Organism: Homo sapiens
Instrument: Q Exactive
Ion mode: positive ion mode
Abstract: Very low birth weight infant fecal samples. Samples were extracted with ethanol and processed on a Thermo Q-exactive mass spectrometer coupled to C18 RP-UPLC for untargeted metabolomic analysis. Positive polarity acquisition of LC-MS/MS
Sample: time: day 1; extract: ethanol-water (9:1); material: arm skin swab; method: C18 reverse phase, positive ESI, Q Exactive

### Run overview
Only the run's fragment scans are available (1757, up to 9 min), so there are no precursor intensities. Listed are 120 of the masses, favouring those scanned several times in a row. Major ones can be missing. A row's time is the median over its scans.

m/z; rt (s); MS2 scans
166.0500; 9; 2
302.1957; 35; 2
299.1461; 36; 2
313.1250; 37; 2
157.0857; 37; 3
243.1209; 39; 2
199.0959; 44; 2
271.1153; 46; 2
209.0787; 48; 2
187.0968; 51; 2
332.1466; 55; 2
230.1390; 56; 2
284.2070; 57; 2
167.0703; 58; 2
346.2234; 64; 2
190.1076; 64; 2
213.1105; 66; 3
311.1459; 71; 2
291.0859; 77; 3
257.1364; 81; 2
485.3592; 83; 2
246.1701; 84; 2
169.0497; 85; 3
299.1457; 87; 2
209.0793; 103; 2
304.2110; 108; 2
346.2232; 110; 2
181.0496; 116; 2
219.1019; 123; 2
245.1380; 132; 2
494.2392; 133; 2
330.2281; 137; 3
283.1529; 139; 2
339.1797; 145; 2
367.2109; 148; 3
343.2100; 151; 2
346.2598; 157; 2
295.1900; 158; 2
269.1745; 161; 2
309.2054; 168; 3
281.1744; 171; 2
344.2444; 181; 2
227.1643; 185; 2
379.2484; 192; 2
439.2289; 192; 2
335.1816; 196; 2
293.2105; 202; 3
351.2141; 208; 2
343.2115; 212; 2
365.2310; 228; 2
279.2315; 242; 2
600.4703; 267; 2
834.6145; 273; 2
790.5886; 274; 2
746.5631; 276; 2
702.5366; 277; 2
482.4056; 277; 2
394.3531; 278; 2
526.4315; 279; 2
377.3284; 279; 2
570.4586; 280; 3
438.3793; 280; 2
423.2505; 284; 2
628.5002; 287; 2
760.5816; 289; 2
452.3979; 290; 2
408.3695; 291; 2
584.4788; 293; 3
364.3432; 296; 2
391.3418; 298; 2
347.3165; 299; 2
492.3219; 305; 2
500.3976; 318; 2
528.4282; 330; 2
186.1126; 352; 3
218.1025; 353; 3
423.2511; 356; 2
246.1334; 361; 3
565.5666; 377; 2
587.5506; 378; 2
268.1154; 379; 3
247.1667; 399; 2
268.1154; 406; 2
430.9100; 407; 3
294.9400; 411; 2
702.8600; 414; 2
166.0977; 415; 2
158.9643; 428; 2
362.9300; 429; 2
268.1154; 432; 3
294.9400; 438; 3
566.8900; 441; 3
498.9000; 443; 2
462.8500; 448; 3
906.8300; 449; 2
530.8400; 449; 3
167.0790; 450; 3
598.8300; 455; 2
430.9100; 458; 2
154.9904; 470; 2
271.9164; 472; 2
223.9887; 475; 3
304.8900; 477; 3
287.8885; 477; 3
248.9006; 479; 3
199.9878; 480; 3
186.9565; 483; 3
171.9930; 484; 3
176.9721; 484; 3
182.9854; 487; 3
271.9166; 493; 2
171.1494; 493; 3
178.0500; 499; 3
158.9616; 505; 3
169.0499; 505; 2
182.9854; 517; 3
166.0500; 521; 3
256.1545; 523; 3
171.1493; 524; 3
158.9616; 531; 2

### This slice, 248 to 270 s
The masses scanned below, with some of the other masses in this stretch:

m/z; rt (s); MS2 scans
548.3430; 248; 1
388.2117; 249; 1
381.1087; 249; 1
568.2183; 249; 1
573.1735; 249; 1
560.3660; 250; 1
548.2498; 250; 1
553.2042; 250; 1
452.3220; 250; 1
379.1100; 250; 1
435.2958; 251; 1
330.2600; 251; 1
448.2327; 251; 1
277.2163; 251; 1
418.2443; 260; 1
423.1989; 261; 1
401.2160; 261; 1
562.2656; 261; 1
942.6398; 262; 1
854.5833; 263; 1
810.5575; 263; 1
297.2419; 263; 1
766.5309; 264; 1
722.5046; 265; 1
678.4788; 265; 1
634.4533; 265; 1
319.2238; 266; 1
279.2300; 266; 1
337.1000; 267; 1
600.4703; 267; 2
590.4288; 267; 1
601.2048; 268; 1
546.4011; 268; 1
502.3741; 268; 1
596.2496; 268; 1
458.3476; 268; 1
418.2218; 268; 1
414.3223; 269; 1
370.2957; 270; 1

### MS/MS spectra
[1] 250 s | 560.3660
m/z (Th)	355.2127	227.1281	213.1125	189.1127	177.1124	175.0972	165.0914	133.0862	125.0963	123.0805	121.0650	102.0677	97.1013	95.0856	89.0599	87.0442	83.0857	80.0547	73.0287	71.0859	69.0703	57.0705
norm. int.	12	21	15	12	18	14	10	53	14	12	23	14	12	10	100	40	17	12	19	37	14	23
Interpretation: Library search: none. No confident formula. Small ions: 97.1013 C7H13+, 95.0856 C7H11+, 89.0599 C4H9O2+, 87.0442 C4H7O2+, 83.0857 C6H11+, 73.0287 C3H5O2+, 71.0859 C5H11+, 69.0703 C5H9+, 57.0705 C4H9+. Commonly read as 89.0599 (polyethylene glycol unit), though other structures fit.

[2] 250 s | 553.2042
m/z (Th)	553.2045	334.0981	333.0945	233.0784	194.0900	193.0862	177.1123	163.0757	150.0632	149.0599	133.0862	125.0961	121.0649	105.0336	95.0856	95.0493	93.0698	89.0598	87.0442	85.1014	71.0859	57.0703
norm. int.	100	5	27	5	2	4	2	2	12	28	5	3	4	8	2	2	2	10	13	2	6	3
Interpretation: Best ion formula, uncertain: C28H34NaO10+. A better scan would help confirm this.
Peaks:
57.0703 C4H9+
71.0859 C5H11+
85.1014 C6H13+
87.0442 C4H7O2+
89.0598 C4H9O2+
93.0698 C7H9+
95.0493 C6H7O+
95.0856 C7H11+
105.0336 C7H5O+
121.0649 C8H9O+
125.0961 C8H13O+
133.0862 C6H13O3+
149.0599 C9H9O2+
163.0757 C10H11O2+
177.1123 C8H17O4+
193.0862 C11H13O3+
233.0784 C11H14NaO4+
333.0945 C15H18NaO7+
553.2045 C28H34NaO10+ (precursor)

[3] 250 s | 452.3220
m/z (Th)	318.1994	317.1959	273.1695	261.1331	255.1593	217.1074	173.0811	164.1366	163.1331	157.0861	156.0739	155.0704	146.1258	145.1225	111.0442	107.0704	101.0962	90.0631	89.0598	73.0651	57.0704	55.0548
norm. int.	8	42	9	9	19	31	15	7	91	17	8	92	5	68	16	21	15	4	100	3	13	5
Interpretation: Likely Bis[2-(2-butoxyethoxy)ethyl] hexandioate, CCCCOCCOCCOC(=O)CCCCC(=O)OCCOCCOCCCC (C22H42O8, [M+NH4]+).
Peaks:
55.0548 C4H7+
57.0704 C4H9+
89.0598 C4H9O2+
101.0962 C6H13O+
107.0704 C4H11O3+
111.0442 C6H7O2+
145.1225 C8H17O2+
155.0704 C8H11O3+
157.0861 C8H13O3+
163.1331 C8H19O3+
173.0811 C8H13O4+
217.1074 C10H17O5+
Candidates for C22H42O8 [M+NH4]+, with the chance of each:
Bis[2-(2-butoxyethoxy)ethyl] hexandioate, CCCCOCCOCCOC(=O)CCCCC(=O)OCCOCCOCCCC: 0.71
bis[2-(2-butoxyethoxy)ethyl] 2-propylpropanedioate, CCCCOCCOCCOC(=O)C(CCC)C(=O)OCCOCCOCCCC: 0.03
not listed: 0.26

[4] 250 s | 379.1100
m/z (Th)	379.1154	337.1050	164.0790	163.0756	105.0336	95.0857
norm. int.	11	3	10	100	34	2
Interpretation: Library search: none. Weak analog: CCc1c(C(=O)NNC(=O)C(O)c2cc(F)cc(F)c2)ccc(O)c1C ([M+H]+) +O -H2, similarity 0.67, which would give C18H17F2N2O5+. Formula candidates: C12H19N4O10+ 0.16.

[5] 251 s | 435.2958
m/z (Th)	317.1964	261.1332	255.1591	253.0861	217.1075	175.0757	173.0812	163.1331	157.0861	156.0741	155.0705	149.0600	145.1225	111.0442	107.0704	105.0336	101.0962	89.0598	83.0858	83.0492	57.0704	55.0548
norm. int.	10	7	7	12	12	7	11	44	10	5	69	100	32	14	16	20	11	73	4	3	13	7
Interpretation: Comes out with scan 3, and together they fit one molecule, C22H42O8, as [M+NH4]+ there and [M+H]+ here. Likely Bis[2-(2-butoxyethoxy)ethyl] hexandioate, CCCCOCCOCCOC(=O)CCCCC(=O)OCCOCCOCCCC or a close isomer (C22H42O8, [M+H]+).
Peaks:
55.0548 C4H7+
57.0704 C4H9+
83.0858 C6H11+
89.0598 C4H9O2+
101.0962 C6H13O+
105.0336 C7H5O+
107.0704 C4H11O3+
111.0442 C6H7O2+
145.1225 C8H17O2+
149.0600 C9H9O2+
155.0705 C8H11O3+
157.0861 C8H13O3+
163.1331 C8H19O3+
173.0812 C8H13O4+
175.0757 C11H11O2+
217.1075 C10H17O5+
261.1332 C12H21O6+
317.1964 C16H29O6+
Candidates for C22H42O8 [M+H]+, with the chance of each:
Bis[2-(2-butoxyethoxy)ethyl] hexandioate, CCCCOCCOCCOC(=O)CCCCC(=O)OCCOCCOCCCC: 0.41
bis[2-[2-(2-methylpropoxy)ethoxy]ethyl] hexanedioate, CC(C)COCCOCCOC(=O)CCCCC(=O)OCCOCCOCC(C)C: 0.03
not listed: 0.56

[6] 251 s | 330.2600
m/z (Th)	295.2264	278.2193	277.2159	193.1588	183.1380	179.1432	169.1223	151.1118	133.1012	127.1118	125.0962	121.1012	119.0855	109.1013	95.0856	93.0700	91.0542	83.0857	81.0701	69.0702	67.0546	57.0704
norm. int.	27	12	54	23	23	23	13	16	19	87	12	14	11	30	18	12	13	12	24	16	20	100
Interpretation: Best ion formula, uncertain: C16H37NNaO4+. This ion alone may not settle the call.
Peaks:
57.0704 C4H9+
67.0546 C5H7+
69.0702 C5H9+
81.0701 C6H9+
83.0857 C6H11+
91.0542 C7H7+
93.0700 C7H9+
95.0856 C7H11+
109.1013 C8H13+
119.0855 C9H11+
121.1012 C9H13+
125.0962 C8H13O+
127.1118 C8H15O+
133.1012 C10H13+
151.1118 C10H15O+
169.1223 C10H17O2+
179.1432 C12H19O+
193.1588 C13H21O+

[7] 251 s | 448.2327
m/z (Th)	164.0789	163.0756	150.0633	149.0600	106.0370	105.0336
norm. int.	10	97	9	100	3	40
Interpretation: C24H34NO7+; most likely C24H30O7 as [M+NH4]+. No structure assigned. Likely class: Benzene and substituted derivatives.
Peaks:
105.0336 C7H5O+
149.0600 C9H9O2+
163.0756 C10H11O2+

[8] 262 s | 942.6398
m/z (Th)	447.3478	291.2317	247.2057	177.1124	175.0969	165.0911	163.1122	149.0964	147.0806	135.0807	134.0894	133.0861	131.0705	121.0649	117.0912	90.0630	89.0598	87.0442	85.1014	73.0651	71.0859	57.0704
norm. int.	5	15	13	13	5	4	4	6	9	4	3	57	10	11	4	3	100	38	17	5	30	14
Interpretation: [M+NH4]+ of C47H88O17; a weak lead is CCCCCCCCCc1ccc(OCCOCCOCCOCCOCCOCCOCCOCCOCCOCCOCCOCCOCCOCCOCCOCCO)cc1 or something close to it.
Peaks:
57.0704 C4H9+
71.0859 C5H11+
73.0651 C4H9O+
85.1014 C6H13+
87.0442 C4H7O2+
89.0598 C4H9O2+
121.0649 C8H9O+
131.0705 C6H11O3+
133.0861 C6H13O3+
135.0807 C9H11O+
147.0806 C10H11O+
149.0964 C10H13O+
165.0911 C10H13O2+
175.0969 C8H15O4+
177.1124 C8H17O4+
247.2057 C17H27O+
291.2317 C19H31O2+
447.3478 C28H47O4+
Candidates for C47H88O17 [M+NH4]+, with the chance of each:
CCCCCCCCCc1ccc(OCCOCCOCCOCCOCCOCCOCCOCCOCCOCCOCCOCCOCCOCCOCCOCCO)cc1: 0.37
CCCCCCC(C)(C)c1ccc(OCCOCCOCCOCCOCCOCCOCCOCCOCCOCCOCCOCCOCCOCCOCCOCCO)cc1: 0.07
CCCCCC(C)(CC)c1ccc(OCCOCCOCCOCCOCCOCCOCCOCCOCCOCCOCCOCCOCCOCCOCCOCCO)cc1: 0.06
CCCC(C)(CC(C)C)c1ccc(OCCOCCOCCOCCOCCOCCOCCOCCOCCOCCOCCOCCOCCOCCOCCOCCO)cc1: 0.06
not listed: 0.44

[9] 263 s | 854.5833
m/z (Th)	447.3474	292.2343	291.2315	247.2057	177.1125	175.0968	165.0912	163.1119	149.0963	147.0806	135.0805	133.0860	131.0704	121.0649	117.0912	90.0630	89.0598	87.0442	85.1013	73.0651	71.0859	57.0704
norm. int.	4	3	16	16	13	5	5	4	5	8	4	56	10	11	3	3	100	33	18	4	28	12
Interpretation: [M+NH4]+ of C43H80O15; a weak lead is CCCCCCCCCc1ccc(OCCOCCOCCOCCOCCOCCOCCOCCOCCOCCOCCOCCOCCOCCO)cc1 or something close to it. Likely class: Phenol ethers.
Peaks:
57.0704 C4H9+
71.0859 C5H11+
85.1013 C6H13+
87.0442 C4H7O2+
89.0598 C4H9O2+
121.0649 C8H9O+
131.0704 C6H11O3+
133.0860 C6H13O3+
147.0806 C10H11O+
149.0963 C10H13O+
165.0912 C10H13O2+
175.0968 C8H15O4+
177.1125 C8H17O4+
247.2057 C17H27O+
291.2315 C19H31O2+
Candidates for C43H80O15 [M+NH4]+, with the chance of each:
CCCCCCCCCc1ccc(OCCOCCOCCOCCOCCOCCOCCOCCOCCOCCOCCOCCOCCOCCO)cc1: 0.33
CCC(C)CCC(CC)c1ccc(OCCOCCOCCOCCOCCOCCOCCOCCOCCOCCOCCOCCOCCOCCO)cc1: 0.06
CCCCCCC(C)(C)c1ccc(OCCOCCOCCOCCOCCOCCOCCOCCOCCOCCOCCOCCOCCOCCO)cc1: 0.04
not listed: 0.57

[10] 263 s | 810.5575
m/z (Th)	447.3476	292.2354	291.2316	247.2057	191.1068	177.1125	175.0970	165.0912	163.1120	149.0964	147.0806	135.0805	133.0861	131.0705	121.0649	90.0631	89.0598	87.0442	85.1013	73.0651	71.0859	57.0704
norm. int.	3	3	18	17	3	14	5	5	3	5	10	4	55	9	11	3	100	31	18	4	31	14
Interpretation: [M+NH4]+ of C41H76O14; a weak lead is CCCCCCCCCc1ccc(OCCOCCOCCOCCOCCOCCOCCOCCOCCOCCOCCOCCOCCO)cc1 or something close to it.
Peaks:
57.0704 C4H9+
71.0859 C5H11+
85.1013 C6H13+
87.0442 C4H7O2+
89.0598 C4H9O2+
121.0649 C8H9O+
131.0705 C6H11O3+
133.0861 C6H13O3+
147.0806 C10H11O+
149.0964 C10H13O+
165.0912 C10H13O2+
175.0970 C8H15O4+
177.1125 C8H17O4+
247.2057 C17H27O+
291.2316 C19H31O2+
Candidates for C41H76O14 [M+NH4]+, with the chance of each:
CCCCCCCCCc1ccc(OCCOCCOCCOCCOCCOCCOCCOCCOCCOCCOCCOCCOCCO)cc1: 0.23
CCCCCCC(C)(C)c1ccc(OCCOCCOCCOCCOCCOCCOCCOCCOCCOCCOCCOCCOCCO)cc1: 0.05
CCC(C)CCC(CC)c1ccc(OCCOCCOCCOCCOCCOCCOCCOCCOCCOCCOCCOCCOCCO)cc1: 0.05
CCCCCC(C)(CC)c1ccc(OCCOCCOCCOCCOCCOCCOCCOCCOCCOCCOCCOCCOCCO)cc1: 0.03
not listed: 0.64

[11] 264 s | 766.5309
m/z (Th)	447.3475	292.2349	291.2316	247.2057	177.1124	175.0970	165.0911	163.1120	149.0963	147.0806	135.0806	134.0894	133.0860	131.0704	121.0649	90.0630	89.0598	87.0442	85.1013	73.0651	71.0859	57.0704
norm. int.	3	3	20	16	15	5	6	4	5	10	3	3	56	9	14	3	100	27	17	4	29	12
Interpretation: [M+NH4]+ of C39H72O13; a weak lead is CCCCCCCCCc1ccc(OCCOCCOCCOCCOCCOCCOCCOCCOCCOCCOCCOCCO)cc1 or something close to it. Likely class: Phenol ethers.
Peaks:
57.0704 C4H9+
71.0859 C5H11+
85.1013 C6H13+
87.0442 C4H7O2+
89.0598 C4H9O2+
121.0649 C8H9O+
131.0704 C6H11O3+
133.0860 C6H13O3+
147.0806 C10H11O+
149.0963 C10H13O+
165.0911 C10H13O2+
175.0970 C8H15O4+
177.1124 C8H17O4+
247.2057 C17H27O+
291.2316 C19H31O2+
Candidates for C39H72O13 [M+NH4]+, with the chance of each:
CCCCCCCCCc1ccc(OCCOCCOCCOCCOCCOCCOCCOCCOCCOCCOCCOCCO)cc1: 0.34
CCCCCCC(C)(C)c1ccc(OCCOCCOCCOCCOCCOCCOCCOCCOCCOCCOCCOCCO)cc1: 0.10
CCC(C)CCC(CC)c1ccc(OCCOCCOCCOCCOCCOCCOCCOCCOCCOCCOCCOCCO)cc1: 0.06
CCCCC(CCCC)c1ccc(OCCOCCOCCOCCOCCOCCOCCOCCOCCOCCOCCOCCO)cc1: 0.03
not listed: 0.47

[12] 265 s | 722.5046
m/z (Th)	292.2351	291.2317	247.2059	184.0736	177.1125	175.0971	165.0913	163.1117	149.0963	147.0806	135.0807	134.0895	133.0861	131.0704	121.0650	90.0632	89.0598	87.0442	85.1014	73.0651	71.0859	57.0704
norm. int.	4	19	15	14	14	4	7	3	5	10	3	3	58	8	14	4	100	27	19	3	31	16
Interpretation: [M+NH4]+ of C37H68O12; a weak lead is CCCCCCCCCc1ccc(OCCOCCOCCOCCOCCOCCOCCOCCOCCOCCOCCO)cc1 or something close to it. Likely class: Phenol ethers.
Peaks:
57.0704 C4H9+
71.0859 C5H11+
85.1014 C6H13+
87.0442 C4H7O2+
89.0598 C4H9O2+
121.0650 C8H9O+
131.0704 C6H11O3+
133.0861 C6H13O3+
147.0806 C10H11O+
149.0963 C10H13O+
165.0913 C10H13O2+
175.0971 C8H15O4+
177.1125 C8H17O4+
247.2059 C17H27O+
291.2317 C19H31O2+
Candidates for C37H68O12 [M+NH4]+, with the chance of each:
CCCCCCCCCc1ccc(OCCOCCOCCOCCOCCOCCOCCOCCOCCOCCOCCO)cc1: 0.37
CCCCCCC(C)(C)c1ccc(OCCOCCOCCOCCOCCOCCOCCOCCOCCOCCOCCO)cc1: 0.11
CCC(C)CCC(CC)c1ccc(OCCOCCOCCOCCOCCOCCOCCOCCOCCOCCOCCO)cc1: 0.06
not listed: 0.46

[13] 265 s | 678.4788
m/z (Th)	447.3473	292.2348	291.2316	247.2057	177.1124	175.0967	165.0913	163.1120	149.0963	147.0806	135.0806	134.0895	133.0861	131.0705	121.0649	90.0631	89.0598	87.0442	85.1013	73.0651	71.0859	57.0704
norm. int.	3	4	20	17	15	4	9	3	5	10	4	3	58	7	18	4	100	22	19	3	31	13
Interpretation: [M+NH4]+ of C35H64O11; a weak lead is CCCCCCCCCc1ccc(OCCOCCOCCOCCOCCOCCOCCOCCOCCOCCO)cc1 or something close to it.
Peaks:
57.0704 C4H9+
71.0859 C5H11+
85.1013 C6H13+
87.0442 C4H7O2+
89.0598 C4H9O2+
121.0649 C8H9O+
131.0705 C6H11O3+
133.0861 C6H13O3+
135.0806 C9H11O+
147.0806 C10H11O+
149.0963 C10H13O+
165.0913 C10H13O2+
177.1124 C8H17O4+
247.2057 C17H27O+
291.2316 C19H31O2+
Candidates for C35H64O11 [M+NH4]+, with the chance of each:
CCCCCCCCCc1ccc(OCCOCCOCCOCCOCCOCCOCCOCCOCCOCCO)cc1: 0.18
CCCCCCC(C)(C)c1ccc(OCCOCCOCCOCCOCCOCCOCCOCCOCCOCCO)cc1: 0.14
CC(C)CC(C)CC(C)c1ccc(OCCOCCOCCOCCOCCOCCOCCOCCOCCOCCO)cc1: 0.06
not listed: 0.62

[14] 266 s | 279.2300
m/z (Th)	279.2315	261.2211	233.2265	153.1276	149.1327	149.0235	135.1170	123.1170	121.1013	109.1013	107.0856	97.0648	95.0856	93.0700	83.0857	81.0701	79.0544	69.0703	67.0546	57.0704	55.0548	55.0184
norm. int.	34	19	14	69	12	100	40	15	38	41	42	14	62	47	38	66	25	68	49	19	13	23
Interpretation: Ion formula C18H31O2+; adduct and structure open. Likely class: Fatty Acyls.
Peaks:
55.0184 C3H3O+
55.0548 C4H7+
57.0704 C4H9+
67.0546 C5H7+
69.0703 C5H9+
79.0544 C6H7+
81.0701 C6H9+
83.0857 C6H11+
93.0700 C7H9+
95.0856 C7H11+
97.0648 C6H9O+
107.0856 C8H11+
109.1013 C8H13+
121.1013 C9H13+
123.1170 C9H15+
135.1170 C10H15+
149.1327 C11H17+
153.1276 C10H17O+
233.2265 C17H29+ (CH2O2 lost)
261.2211 C18H29O+ (H2O lost)
279.2315 C18H31O2+ (precursor)

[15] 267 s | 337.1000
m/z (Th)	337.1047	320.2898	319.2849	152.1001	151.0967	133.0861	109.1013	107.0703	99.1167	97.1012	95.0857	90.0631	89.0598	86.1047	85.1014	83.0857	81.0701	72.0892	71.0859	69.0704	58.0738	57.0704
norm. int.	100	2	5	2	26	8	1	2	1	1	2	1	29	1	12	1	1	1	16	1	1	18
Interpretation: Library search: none. No confident formula. Small ions: 107.0703 C4H11O3+, 95.0857 C7H11+, 89.0598 C4H9O2+, 85.1014 C6H13+, 71.0859 C5H11+, 57.0704 C4H9+. Commonly read as 89.0598 (polyethylene glycol unit), though other structures fit.

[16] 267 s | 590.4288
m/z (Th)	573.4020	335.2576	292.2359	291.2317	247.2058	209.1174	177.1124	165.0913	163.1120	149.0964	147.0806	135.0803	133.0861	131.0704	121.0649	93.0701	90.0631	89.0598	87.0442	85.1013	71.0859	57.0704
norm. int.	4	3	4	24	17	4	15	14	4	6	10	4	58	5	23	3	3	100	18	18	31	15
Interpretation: [M+NH4]+ of C31H56O9; a weak lead is CCCCCCCCCc1ccc(OCCOCCOCCOCCOCCOCCOCCOCCO)cc1 or something close to it. Likely class: Phenol ethers.
Peaks:
57.0704 C4H9+
71.0859 C5H11+
85.1013 C6H13+
87.0442 C4H7O2+
121.0649 C8H9O+
131.0704 C6H11O3+
135.0803 C9H11O+
147.0806 C10H11O+
149.0964 C10H13O+
165.0913 C10H13O2+
209.1174 C12H17O3+
247.2058 C17H27O+
291.2317 C19H31O2+
Candidates for C31H56O9 [M+NH4]+, with the chance of each:
CCCCCCCCCc1ccc(OCCOCCOCCOCCOCCOCCOCCOCCO)cc1: 0.30
CCCCCCC(C)(C)c1ccc(OCCOCCOCCOCCOCCOCCOCCOCCO)cc1: 0.20
not listed: 0.50

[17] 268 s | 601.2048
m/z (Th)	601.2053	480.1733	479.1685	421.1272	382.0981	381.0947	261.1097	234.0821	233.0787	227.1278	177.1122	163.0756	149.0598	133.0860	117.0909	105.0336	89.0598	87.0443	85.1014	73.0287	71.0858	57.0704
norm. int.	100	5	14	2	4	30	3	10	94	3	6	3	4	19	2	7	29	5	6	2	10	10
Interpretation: C32H34NaO10+; most likely C32H34O10 as [M+Na]+. No structure assigned. This ion alone may not settle the call.
Peaks:
57.0704 C4H9+
71.0858 C5H11+
85.1014 C6H13+
87.0443 C4H7O2+
89.0598 C4H9O2+
105.0336 C7H5O+
133.0860 C6H13O3+
149.0598 C9H9O2+
177.1122 C8H17O4+
233.0787 C11H14NaO4+
601.2053 C32H34NaO10+ (precursor)

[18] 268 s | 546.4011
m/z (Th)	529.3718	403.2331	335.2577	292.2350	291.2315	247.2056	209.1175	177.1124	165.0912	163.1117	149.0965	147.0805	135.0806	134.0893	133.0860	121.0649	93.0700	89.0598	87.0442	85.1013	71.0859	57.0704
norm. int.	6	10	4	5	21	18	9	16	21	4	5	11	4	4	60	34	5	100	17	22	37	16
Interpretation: [M+NH4]+ of C29H52O8; a weak lead is CCCCCCCCCc1ccc(OCCOCCOCCOCCOCCOCCOCCO)cc1 or something close to it. Likely class: Benzene and substituted derivatives.
Peaks:
57.0704 C4H9+
71.0859 C5H11+
85.1013 C6H13+
87.0442 C4H7O2+
93.0700 C7H9+
121.0649 C8H9O+
135.0806 C9H11O+
147.0805 C10H11O+
149.0965 C10H13O+
163.1117 C11H15O+
165.0912 C10H13O2+
209.1175 C12H17O3+
247.2056 C17H27O+
291.2315 C19H31O2+
403.2331 C20H35O8+
529.3718 C29H53O8+ (NH3 lost)
Candidates for C29H52O8 [M+NH4]+, with the chance of each:
CCCCCCCCCc1ccc(OCCOCCOCCOCCOCCOCCOCCO)cc1: 0.22
CCCCCCC(C)(C)c1ccc(OCCOCCOCCOCCOCCOCCOCCO)cc1: 0.18
not listed: 0.60

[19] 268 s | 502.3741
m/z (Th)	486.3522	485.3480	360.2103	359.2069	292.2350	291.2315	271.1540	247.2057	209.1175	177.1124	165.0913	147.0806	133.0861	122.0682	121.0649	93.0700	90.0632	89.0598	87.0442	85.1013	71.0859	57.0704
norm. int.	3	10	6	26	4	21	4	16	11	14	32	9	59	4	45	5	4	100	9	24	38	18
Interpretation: C27H52NO7+; most likely C27H48O7 as [M+NH4]+. No structure assigned. Likely class: Benzene and substituted derivatives.
Peaks:
57.0704 C4H9+
71.0859 C5H11+
85.1013 C6H13+
87.0442 C4H7O2+
93.0700 C7H9+
121.0649 C8H9O+
147.0806 C10H11O+
165.0913 C10H13O2+
209.1175 C12H17O3+
247.2057 C17H27O+
359.2069 C18H31O7+
485.3480 C27H49O7+ (NH3 lost)
Candidates for C27H48O7 [M+NH4]+, with the chance of each:
CCCCCCC(C)(C)c1ccc(OCCOCCOCCOCCOCCOCCO)cc1: 0.21
CCCCCCCCCc1ccc(OCCOCCOCCOCCOCCOCCO)cc1: 0.14
not listed: 0.65

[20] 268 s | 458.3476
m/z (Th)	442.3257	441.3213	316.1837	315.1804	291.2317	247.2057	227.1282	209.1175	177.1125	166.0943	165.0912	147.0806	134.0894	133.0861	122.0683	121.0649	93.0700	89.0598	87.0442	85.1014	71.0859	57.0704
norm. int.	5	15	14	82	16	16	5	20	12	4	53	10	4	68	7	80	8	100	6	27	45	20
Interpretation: C25H48NO6+; most likely C25H44O6 as [M+NH4]+. No structure assigned. Likely class: Benzene and substituted derivatives.
Peaks:
57.0704 C4H9+
71.0859 C5H11+
85.1014 C6H13+
87.0442 C4H7O2+
93.0700 C7H9+
121.0649 C8H9O+
147.0806 C10H11O+
165.0912 C10H13O2+
209.1175 C12H17O3+
227.1282 C12H19O4+
247.2057 C17H27O+
315.1804 C16H27O6+
441.3213 C25H45O6+ (NH3 lost)
Candidates for C25H44O6 [M+NH4]+, with the chance of each:
CCCCCCC(C)(C)c1ccc(OCCOCCOCCOCCOCCO)cc1: 0.28
CCCCCCCCCc1ccc(OCCOCCOCCOCCOCCO)cc1: 0.14
not listed: 0.58

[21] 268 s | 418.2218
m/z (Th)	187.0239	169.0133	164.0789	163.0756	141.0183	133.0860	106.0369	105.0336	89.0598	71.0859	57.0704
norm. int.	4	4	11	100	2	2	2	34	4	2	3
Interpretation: C23H32NO6+; most likely C23H28O6 as [M+NH4]+. No structure assigned. Likely class: Benzene and substituted derivatives.
Peaks:
105.0336 C7H5O+
163.0756 C10H11O2+
169.0133 C7H5O5+
Candidates for C23H28O6 [M+NH4]+, with the chance of each:
2-[2-(2-benzoyloxypropoxy)propoxy]propyl benzoate, CC(COC(=O)c1ccccc1)OCC(C)OCC(C)OC(=O)c1ccccc1: 0.49
3-[3-(3-benzoyloxypropoxy)propoxy]propyl benzoate, O=C(OCCCOCCCOCCCOC(=O)c1ccccc1)c1ccccc1: 0.06
CC(COC(=O)c1ccccc1)OCC(C)OC(C)COC(=O)c1ccccc1 (in silico): 0.03
not listed: 0.42

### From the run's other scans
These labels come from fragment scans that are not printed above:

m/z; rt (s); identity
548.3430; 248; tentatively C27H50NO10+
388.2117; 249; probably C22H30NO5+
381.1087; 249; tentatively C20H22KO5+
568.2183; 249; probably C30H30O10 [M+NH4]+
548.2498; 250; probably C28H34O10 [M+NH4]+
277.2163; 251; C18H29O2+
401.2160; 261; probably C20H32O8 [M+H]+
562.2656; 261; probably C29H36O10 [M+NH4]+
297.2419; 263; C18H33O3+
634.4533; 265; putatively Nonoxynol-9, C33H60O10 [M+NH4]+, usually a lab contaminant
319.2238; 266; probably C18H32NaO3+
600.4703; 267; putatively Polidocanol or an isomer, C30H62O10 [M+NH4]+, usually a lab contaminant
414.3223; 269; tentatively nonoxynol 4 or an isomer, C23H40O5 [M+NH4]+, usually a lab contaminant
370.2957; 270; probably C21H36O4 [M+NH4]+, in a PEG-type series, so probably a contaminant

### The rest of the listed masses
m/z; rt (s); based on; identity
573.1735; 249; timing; probably [M+Na]+ of the molecule that gives 568.2183 (C30H30O10)
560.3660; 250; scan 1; not assigned
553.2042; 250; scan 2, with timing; probably [M+Na]+ of the molecule that gives 548.2498 (C28H34O10)
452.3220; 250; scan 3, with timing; probably [M+NH4]+ of the molecule that gives 435.2958 (likely Bis[2-(2-butoxyethoxy)ethyl] hexandioate or an isomer), usually a lab contaminant
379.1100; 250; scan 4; not assigned
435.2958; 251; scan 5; likely Bis[2-(2-butoxyethoxy)ethyl] hexandioate or an isomer, C22H42O8 [M+H]+, usually a lab contaminant
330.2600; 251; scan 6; tentatively C16H37NNaO4+
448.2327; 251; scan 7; probably C24H30O7 [M+NH4]+
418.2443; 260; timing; probably [M+NH4]+ of the molecule that gives 401.2160 (C20H32O8)
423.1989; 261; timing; probably [M+Na]+ of the molecule that gives 401.2160 (C20H32O8)
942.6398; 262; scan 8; tentatively CCCCCCCCCc1ccc(OCCOCCOCCOCCOCCOCCOCCOCCOCCOCCOCCOCCOCCOCCOCCOCCO)cc1 or an isomer, C47H88O17 [M+NH4]+, usually a lab contaminant
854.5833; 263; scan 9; tentatively CCCCCCCCCc1ccc(OCCOCCOCCOCCOCCOCCOCCOCCOCCOCCOCCOCCOCCOCCO)cc1 or an isomer, C43H80O15 [M+NH4]+, usually a lab contaminant
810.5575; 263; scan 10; tentatively CCCCCCCCCc1ccc(OCCOCCOCCOCCOCCOCCOCCOCCOCCOCCOCCOCCOCCO)cc1 or an isomer, C41H76O14 [M+NH4]+, usually a lab contaminant
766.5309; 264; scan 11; tentatively CCCCCCCCCc1ccc(OCCOCCOCCOCCOCCOCCOCCOCCOCCOCCOCCOCCO)cc1 or an isomer, C39H72O13 [M+NH4]+, usually a lab contaminant
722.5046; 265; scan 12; tentatively CCCCCCCCCc1ccc(OCCOCCOCCOCCOCCOCCOCCOCCOCCOCCOCCO)cc1 or an isomer, C37H68O12 [M+NH4]+, usually a lab contaminant
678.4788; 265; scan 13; tentatively CCCCCCCCCc1ccc(OCCOCCOCCOCCOCCOCCOCCOCCOCCOCCO)cc1 or an isomer, C35H64O11 [M+NH4]+, usually a lab contaminant
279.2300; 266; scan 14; C18H31O2+
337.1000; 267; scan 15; not assigned
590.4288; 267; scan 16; tentatively CCCCCCCCCc1ccc(OCCOCCOCCOCCOCCOCCOCCOCCO)cc1 or an isomer, C31H56O9 [M+NH4]+, usually a lab contaminant
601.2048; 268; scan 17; probably C32H34O10 [M+Na]+
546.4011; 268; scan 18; tentatively CCCCCCCCCc1ccc(OCCOCCOCCOCCOCCOCCOCCO)cc1 or an isomer, C29H52O8 [M+NH4]+, usually a lab contaminant
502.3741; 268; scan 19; probably C27H48O7 [M+NH4]+, in a PEG-type series, so probably a contaminant
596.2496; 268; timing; probably [M+NH4]+ of the molecule that gives 601.2048 (C32H34O10)
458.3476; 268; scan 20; probably C25H44O6 [M+NH4]+, in a PEG-type series, so probably a contaminant
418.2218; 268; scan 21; probably C23H28O6 [M+NH4]+

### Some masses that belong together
- At 249 s, 2 masses probably come from one molecule, C30H30O10: 568.2183 [M+NH4]+ and 573.1735 [M+Na]+.
- At 250 s, 2 masses probably come from one molecule, C28H34O10: 548.2498 [M+NH4]+ and 553.2042 [M+Na]+.
- At 251 s, 2 masses probably come from one molecule, likely Bis[2-(2-butoxyethoxy)ethyl] hexandioate or an isomer (C22H42O8), usually a lab contaminant: 435.2958 [M+H]+ and 452.3220 [M+NH4]+.
- At 261 s, 3 masses probably come from one molecule, C20H32O8: 401.2160 [M+H]+, 423.1989 [M+Na]+ and 418.2443 [M+NH4]+.
- At 268 s, 2 masses probably come from one molecule, C32H34O10: 601.2048 [M+Na]+ and 596.2496 [M+NH4]+.